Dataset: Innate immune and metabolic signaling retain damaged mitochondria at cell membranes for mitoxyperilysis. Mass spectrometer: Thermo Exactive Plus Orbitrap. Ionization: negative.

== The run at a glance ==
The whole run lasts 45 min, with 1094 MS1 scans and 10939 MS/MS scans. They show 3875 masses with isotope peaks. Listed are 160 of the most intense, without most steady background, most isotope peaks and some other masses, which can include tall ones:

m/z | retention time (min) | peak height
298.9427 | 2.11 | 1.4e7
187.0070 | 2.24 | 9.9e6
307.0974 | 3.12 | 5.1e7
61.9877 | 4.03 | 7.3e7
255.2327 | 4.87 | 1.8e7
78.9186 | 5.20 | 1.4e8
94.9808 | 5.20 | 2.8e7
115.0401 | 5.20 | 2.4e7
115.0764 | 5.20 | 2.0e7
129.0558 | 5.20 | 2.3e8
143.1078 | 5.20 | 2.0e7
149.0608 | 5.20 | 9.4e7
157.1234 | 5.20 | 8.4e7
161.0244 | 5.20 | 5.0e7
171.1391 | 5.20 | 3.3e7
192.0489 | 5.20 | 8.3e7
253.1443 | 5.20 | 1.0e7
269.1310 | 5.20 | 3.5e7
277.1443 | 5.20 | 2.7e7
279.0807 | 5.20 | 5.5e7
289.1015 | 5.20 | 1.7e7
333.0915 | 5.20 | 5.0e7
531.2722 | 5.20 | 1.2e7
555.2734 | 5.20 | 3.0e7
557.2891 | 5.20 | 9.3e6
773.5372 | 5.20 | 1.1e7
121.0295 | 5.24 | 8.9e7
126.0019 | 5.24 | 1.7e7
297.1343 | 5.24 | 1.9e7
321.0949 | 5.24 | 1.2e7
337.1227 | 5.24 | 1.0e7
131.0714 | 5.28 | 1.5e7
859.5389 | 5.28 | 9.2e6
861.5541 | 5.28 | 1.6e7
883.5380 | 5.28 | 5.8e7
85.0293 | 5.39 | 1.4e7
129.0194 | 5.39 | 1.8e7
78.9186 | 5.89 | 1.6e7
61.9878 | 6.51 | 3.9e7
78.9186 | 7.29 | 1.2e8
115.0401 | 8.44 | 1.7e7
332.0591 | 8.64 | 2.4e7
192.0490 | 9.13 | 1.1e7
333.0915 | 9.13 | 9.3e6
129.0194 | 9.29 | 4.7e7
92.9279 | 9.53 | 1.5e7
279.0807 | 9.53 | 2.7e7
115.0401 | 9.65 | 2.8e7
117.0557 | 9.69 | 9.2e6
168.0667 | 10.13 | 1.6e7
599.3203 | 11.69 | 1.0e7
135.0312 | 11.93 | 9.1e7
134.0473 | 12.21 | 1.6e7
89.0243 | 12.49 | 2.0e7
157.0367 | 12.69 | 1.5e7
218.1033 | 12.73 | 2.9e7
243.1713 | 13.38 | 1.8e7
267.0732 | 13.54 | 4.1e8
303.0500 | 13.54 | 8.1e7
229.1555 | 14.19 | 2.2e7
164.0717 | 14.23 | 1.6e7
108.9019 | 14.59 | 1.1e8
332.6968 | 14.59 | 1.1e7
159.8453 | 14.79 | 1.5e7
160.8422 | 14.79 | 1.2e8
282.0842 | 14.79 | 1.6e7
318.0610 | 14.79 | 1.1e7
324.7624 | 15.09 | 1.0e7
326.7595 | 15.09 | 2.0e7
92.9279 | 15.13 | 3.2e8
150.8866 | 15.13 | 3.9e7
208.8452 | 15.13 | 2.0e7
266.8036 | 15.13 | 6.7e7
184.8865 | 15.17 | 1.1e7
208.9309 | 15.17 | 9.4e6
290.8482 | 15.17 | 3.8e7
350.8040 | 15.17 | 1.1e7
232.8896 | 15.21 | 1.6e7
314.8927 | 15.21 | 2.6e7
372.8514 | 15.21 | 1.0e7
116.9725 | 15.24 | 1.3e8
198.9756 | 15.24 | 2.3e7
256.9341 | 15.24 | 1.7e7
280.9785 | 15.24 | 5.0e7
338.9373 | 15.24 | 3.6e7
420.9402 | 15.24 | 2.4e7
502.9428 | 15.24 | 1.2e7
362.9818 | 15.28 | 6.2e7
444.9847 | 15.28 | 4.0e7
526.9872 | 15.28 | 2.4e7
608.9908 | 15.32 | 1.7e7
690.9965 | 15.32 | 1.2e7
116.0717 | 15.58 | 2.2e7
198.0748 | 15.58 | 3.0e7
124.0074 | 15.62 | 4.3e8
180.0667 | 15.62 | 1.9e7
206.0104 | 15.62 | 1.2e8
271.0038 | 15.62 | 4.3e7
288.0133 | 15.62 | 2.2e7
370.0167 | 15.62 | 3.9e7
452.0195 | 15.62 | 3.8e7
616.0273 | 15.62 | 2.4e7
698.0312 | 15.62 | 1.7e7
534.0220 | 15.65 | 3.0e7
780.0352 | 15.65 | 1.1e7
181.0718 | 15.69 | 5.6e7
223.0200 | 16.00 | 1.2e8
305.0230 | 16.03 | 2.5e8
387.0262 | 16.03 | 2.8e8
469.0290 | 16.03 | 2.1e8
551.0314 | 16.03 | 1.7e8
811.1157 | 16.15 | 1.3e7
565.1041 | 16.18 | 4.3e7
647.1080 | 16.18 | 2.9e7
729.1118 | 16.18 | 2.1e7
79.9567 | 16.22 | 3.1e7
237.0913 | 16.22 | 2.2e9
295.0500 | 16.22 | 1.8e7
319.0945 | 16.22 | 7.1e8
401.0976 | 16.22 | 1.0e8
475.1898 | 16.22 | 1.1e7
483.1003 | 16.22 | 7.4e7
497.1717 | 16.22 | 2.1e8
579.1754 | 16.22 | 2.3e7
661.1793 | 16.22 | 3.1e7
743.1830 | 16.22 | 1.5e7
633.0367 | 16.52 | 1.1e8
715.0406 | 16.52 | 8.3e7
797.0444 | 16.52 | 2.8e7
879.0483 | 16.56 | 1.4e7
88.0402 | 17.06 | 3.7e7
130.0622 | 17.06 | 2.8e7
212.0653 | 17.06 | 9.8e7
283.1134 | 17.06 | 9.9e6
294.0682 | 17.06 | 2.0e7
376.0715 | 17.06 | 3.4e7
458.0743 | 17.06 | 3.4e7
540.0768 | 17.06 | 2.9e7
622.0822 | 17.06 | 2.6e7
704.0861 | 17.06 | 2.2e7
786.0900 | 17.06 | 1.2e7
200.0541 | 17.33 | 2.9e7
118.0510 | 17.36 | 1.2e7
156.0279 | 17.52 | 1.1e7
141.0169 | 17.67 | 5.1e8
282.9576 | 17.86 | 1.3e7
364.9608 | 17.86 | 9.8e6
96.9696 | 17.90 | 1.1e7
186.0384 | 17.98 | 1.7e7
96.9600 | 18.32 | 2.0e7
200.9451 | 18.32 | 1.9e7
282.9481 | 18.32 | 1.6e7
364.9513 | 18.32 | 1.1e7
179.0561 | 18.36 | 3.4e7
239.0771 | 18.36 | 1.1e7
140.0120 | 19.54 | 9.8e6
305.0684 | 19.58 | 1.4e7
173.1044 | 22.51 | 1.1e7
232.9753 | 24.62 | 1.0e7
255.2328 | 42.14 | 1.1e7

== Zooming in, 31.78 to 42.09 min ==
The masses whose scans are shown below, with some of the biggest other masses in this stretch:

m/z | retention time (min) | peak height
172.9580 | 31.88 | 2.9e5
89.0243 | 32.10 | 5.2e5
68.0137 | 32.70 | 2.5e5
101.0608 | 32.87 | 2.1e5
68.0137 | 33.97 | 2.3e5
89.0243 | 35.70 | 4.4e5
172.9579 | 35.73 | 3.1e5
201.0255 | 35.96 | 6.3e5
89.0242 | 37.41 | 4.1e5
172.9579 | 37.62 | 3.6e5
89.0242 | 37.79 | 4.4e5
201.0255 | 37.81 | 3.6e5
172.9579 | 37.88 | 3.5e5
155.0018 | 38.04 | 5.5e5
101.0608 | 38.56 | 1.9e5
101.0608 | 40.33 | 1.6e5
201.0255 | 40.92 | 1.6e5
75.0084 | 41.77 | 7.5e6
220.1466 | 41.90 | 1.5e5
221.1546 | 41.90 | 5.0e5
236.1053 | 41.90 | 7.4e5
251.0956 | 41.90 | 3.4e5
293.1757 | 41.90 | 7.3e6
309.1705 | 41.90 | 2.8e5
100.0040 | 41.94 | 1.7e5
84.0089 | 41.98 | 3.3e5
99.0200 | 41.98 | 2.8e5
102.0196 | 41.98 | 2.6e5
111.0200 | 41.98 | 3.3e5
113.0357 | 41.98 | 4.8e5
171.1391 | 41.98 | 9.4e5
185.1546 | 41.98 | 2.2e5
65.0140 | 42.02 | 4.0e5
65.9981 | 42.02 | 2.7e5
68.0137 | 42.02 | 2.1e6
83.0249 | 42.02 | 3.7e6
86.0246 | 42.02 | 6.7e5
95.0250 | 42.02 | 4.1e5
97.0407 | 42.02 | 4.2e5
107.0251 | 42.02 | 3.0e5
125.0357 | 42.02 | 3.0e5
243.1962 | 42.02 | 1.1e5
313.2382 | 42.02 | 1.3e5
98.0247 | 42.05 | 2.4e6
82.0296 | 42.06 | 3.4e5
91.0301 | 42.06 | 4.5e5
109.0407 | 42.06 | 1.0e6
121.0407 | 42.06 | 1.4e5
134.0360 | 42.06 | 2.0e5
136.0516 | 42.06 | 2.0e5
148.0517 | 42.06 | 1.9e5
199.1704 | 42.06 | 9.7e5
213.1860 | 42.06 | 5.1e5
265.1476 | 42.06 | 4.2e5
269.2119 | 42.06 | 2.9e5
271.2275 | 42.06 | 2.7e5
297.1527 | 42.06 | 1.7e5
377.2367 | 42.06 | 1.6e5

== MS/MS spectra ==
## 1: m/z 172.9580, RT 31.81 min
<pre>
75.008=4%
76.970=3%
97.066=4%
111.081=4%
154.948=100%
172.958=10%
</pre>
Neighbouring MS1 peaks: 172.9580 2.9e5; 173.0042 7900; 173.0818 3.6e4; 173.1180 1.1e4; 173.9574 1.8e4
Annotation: Reads as inorganic or metal-containing ion. (p = 0.80)

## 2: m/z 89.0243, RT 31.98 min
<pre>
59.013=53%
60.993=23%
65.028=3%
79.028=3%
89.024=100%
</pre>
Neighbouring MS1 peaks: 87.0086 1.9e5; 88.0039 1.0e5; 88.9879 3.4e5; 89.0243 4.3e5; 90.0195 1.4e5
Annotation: Tentative composition C3H5O3-. (p = 0.52).
Peaks:
- 59.013 = C2H3O2- (CH2O lost)
- 60.993 = CHO3- (C2H4 lost)
- 89.024 = C3H5O3- (precursor)

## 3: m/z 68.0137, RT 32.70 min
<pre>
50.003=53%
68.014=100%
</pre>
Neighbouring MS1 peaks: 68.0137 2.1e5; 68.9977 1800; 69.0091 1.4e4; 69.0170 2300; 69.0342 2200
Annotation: Likely formula C3H3NO ([M-H]-, ion C3H2NO-). (p = 0.89).
Peaks:
- 50.003 = C3N- (H2O lost)
- 68.014 = C3H2NO- (precursor)

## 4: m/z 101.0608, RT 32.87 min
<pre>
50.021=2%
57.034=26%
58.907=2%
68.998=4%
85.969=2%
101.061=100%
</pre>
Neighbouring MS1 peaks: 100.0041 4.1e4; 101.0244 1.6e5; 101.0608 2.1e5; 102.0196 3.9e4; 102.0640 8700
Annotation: Likely formula C5H10O2 ([M-H]-, ion C5H9O2-). (p = 0.87).
Peaks:
- 57.034 = C3H5O- (C2H4O lost)
- 101.061 = C5H9O2- (precursor)
Ranked candidates for C5H10O2 [M-H]-:
- isovalerate, CC(C)CC(=O)O, p=0.37
- 2-methylbutanoate, CCC(C)C(=O)O, p=0.11
- 2-(hydroxymethyl)-2-methylcyclopropan-1-ol, CC1(CO)CC1O, p=0.04
- something else, p=0.48

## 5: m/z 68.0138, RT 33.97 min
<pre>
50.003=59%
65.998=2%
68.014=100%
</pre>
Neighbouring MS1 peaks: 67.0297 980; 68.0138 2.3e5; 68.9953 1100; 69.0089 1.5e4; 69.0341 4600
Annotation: Likely formula C3H3NO ([M-H]-, ion C3H2NO-). (p = 0.90).
Peaks:
- 50.003 = C3N- (H2O lost)
- 68.014 = C3H2NO- (precursor)

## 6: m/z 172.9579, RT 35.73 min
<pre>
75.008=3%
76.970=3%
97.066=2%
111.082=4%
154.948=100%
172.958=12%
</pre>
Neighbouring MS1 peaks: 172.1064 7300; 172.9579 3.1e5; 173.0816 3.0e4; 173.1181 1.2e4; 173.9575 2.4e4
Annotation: Reads as inorganic or metal-containing ion. (p = 0.80)

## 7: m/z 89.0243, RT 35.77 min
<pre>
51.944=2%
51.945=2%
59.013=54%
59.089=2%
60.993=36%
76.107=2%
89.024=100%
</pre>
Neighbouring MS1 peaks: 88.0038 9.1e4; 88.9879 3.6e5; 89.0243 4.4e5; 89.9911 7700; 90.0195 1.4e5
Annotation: Likely formula C3H6O3 ([M-H]-, ion C3H5O3-). (p = 0.88).
Peaks:
- 59.013 = C2H3O2- (CH2O lost)
- 60.993 = CHO3- (C2H4 lost)
- 89.024 = C3H5O3- (precursor)
Ranked candidates for C3H6O3 [M-H]-:
- oxetane-2,2-diol, OC1(O)CCO1, p=0.07
- Methoxyacetic acid, COCC(=O)O, p=0.04
- 2-methyloxirane-2,3-diol, CC1(O)OC1O, p=0.03
- something else, p=0.86

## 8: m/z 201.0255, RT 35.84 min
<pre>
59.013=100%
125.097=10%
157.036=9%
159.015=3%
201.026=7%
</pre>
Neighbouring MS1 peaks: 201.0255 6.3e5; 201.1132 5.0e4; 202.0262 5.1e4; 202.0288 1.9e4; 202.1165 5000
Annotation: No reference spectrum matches. No formula scored well.

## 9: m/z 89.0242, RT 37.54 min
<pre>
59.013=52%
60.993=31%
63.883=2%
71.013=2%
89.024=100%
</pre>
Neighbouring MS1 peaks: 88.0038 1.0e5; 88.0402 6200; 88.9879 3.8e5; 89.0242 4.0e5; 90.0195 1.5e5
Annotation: Likely formula C3H6O3 ([M-H]-, ion C3H5O3-). (p = 0.89).
Peaks:
- 59.013 = C2H3O2- (CH2O lost)
- 60.993 = CHO3- (C2H4 lost)
- 71.013 = C3H3O2- (H2O lost)
- 89.024 = C3H5O3- (precursor)
Ranked candidates for C3H6O3 [M-H]-:
- 3-hydroxypropionic acid, O=C(O)CCO, p=0.49
- Dihydroxyacetone, O=C(CO)CO, p=0.14
- oxetane-2,2-diol, OC1(O)CCO1, p=0.03
- something else, p=0.34

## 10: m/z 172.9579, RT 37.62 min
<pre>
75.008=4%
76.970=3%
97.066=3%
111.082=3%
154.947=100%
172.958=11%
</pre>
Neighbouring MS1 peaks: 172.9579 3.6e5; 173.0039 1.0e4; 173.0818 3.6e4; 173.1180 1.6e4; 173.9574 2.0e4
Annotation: Reads as inorganic or metal-containing ion. (p = 0.80)

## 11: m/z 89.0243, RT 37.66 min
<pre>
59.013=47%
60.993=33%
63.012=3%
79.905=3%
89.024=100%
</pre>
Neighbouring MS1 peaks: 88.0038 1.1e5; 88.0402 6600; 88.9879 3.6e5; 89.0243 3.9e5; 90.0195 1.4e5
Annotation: Tentative composition C3H5O3-. (p = 0.76).
Peaks:
- 59.013 = C2H3O2- (CH2O lost)
- 60.993 = CHO3- (C2H4 lost)
- 89.024 = C3H5O3- (precursor)

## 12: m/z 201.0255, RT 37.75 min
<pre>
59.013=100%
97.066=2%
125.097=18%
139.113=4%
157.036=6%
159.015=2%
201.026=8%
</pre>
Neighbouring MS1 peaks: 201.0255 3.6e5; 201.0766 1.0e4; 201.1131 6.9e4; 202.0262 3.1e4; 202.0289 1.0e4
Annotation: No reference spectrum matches. No formula scored well.

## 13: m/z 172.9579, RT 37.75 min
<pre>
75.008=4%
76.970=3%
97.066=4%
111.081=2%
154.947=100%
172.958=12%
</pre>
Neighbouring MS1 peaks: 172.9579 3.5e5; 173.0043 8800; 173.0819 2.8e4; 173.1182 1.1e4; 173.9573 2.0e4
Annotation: Reads as inorganic or metal-containing ion. (p = 0.80)

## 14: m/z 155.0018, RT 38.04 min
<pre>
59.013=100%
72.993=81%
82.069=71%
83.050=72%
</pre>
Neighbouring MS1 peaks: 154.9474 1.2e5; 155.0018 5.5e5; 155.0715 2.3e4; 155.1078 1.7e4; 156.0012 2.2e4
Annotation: Tentative composition C3H7O5S-. (p = 0.50).
Peaks:
- 59.013 = C2H3O2- (CH4O3S lost)
- 72.993 = C2HO3-

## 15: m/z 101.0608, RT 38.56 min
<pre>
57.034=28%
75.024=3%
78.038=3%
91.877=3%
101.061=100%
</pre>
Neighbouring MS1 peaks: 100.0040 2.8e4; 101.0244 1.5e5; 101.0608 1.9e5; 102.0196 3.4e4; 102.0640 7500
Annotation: Likely formula C5H10O2 ([M-H]-, ion C5H9O2-). (p = 0.91).
Peaks:
- 57.034 = C3H5O- (C2H4O lost)
- 101.061 = C5H9O2- (precursor)
Ranked candidates for C5H10O2 [M-H]-:
- isovalerate, CC(C)CC(=O)O, p=0.37
- 2-methylbutanoate, CCC(C)C(=O)O, p=0.10
- 2-(hydroxymethyl)-2-methylcyclopropan-1-ol, CC1(CO)CC1O, p=0.04
- something else, p=0.49

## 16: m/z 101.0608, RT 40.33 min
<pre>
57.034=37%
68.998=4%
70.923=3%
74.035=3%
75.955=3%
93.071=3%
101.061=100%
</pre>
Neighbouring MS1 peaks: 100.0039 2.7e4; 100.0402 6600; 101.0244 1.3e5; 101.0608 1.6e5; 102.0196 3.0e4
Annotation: Likely formula C5H10O2 ([M-H]-, ion C5H9O2-). (p = 0.96).
Peaks:
- 57.034 = C3H5O- (C2H4O lost)
- 101.061 = C5H9O2- (precursor)
Ranked candidates for C5H10O2 [M-H]-:
- isovalerate, CC(C)CC(=O)O, p=0.42
- 2-methylbutanoate, CCC(C)C(=O)O, p=0.09
- something else, p=0.49

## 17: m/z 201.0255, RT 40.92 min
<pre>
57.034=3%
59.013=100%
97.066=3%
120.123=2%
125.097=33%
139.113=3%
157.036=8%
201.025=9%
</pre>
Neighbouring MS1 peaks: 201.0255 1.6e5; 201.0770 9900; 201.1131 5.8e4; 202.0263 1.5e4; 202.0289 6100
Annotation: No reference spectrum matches. No formula scored well.

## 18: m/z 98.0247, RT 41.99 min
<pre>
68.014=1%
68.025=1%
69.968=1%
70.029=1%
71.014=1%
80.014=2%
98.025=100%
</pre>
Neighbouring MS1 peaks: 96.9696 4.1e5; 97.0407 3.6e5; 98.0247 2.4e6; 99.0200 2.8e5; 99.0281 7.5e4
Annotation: The ion is C4H4NO2-. (p = 1.00).
Peaks:
- 68.014 = C3H2NO- (CH2O lost)
- 70.029 = C3H4NO- (CO lost)
- 71.014 = C3H3O2- (HCN lost)
- 80.014 = C4H2NO- (H2O lost)
- 98.025 = C4H4NO2- (precursor)

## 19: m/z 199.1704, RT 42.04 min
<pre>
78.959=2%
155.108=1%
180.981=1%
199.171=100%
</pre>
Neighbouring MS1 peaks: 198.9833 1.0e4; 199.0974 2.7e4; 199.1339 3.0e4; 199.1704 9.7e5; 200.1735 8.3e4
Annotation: Likely formula C12H24O2 ([M-H]-, ion C12H23O2-).

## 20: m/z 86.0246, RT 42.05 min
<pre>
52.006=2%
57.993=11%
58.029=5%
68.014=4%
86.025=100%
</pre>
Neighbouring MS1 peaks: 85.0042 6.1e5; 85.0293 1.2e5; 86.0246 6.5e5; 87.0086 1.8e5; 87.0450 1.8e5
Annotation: Tentative composition C3H4NO2-. (p = 0.73).
Peaks:
- 57.993 = CNO2- (C2H4 lost)
- 58.029 = C2H4NO- (CO lost)
- 68.014 = C3H2NO- (H2O lost)
- 86.025 = C3H4NO2- (precursor)
Ranked candidates for C3H5NO2 [M-H]-:
- Dehydroalanine, C=C(N)C(=O)O, p=0.11
- 4,5-dihydro-1,2-oxazol-3-ol, OC1=NOCC1, p=0.03
- something else, p=0.86

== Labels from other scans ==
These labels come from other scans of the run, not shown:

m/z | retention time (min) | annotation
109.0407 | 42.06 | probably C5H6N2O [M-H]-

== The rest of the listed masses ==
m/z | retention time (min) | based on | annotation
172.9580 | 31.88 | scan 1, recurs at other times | probably an inorganic or metal-containing ion (perhaps background, or a peak's tail)
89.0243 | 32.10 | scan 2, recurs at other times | tentatively C3H5O3- (perhaps background, or a peak's tail)
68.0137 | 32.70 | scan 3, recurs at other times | probably C3H3NO [M-H]- (perhaps background, or a peak's tail)
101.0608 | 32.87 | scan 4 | probably C5H10O2 [M-H]-
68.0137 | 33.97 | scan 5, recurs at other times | probably C3H3NO [M-H]- (perhaps background, or a peak's tail)
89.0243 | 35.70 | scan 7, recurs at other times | probably C3H6O3 [M-H]- (perhaps background, or a peak's tail)
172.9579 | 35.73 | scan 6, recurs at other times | probably an inorganic or metal-containing ion (perhaps background, or a peak's tail)
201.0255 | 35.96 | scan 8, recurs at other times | unknown (perhaps background, or a peak's tail)
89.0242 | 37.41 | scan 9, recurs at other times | probably C3H6O3 [M-H]- (perhaps background, or a peak's tail)
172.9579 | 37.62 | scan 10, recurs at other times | probably an inorganic or metal-containing ion (perhaps background, or a peak's tail)
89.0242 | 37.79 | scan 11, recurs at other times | tentatively C3H5O3- (perhaps background, or a peak's tail)
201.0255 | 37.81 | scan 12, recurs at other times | unknown (perhaps background, or a peak's tail)
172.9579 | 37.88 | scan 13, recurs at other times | probably an inorganic or metal-containing ion (perhaps background, or a peak's tail)
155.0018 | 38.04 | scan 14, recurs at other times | tentatively C3H7O5S- (perhaps background, or a peak's tail)
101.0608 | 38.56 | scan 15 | probably C5H10O2 [M-H]-
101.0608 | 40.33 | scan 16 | probably C5H10O2 [M-H]-
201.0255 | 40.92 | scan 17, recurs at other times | unknown (perhaps background, or a peak's tail)
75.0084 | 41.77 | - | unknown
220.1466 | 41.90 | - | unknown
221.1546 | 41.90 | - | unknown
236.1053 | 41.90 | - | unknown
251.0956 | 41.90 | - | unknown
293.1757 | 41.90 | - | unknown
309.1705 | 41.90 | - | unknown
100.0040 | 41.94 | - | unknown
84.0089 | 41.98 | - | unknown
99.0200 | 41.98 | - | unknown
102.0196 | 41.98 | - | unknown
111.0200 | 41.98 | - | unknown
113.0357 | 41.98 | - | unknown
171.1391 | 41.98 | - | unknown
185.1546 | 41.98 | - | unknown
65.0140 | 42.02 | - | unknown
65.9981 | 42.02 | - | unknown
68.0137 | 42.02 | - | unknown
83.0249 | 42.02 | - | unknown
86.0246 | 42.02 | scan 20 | tentatively C3H4NO2-
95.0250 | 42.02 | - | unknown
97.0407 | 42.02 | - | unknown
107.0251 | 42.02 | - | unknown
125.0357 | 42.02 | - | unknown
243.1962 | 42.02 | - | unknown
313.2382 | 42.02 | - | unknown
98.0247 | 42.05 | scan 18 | C4H4NO2-
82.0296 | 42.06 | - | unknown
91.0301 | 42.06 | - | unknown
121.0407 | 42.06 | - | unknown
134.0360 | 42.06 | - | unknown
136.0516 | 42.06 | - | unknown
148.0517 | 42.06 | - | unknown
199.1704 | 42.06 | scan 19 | probably C12H24O2 [M-H]-
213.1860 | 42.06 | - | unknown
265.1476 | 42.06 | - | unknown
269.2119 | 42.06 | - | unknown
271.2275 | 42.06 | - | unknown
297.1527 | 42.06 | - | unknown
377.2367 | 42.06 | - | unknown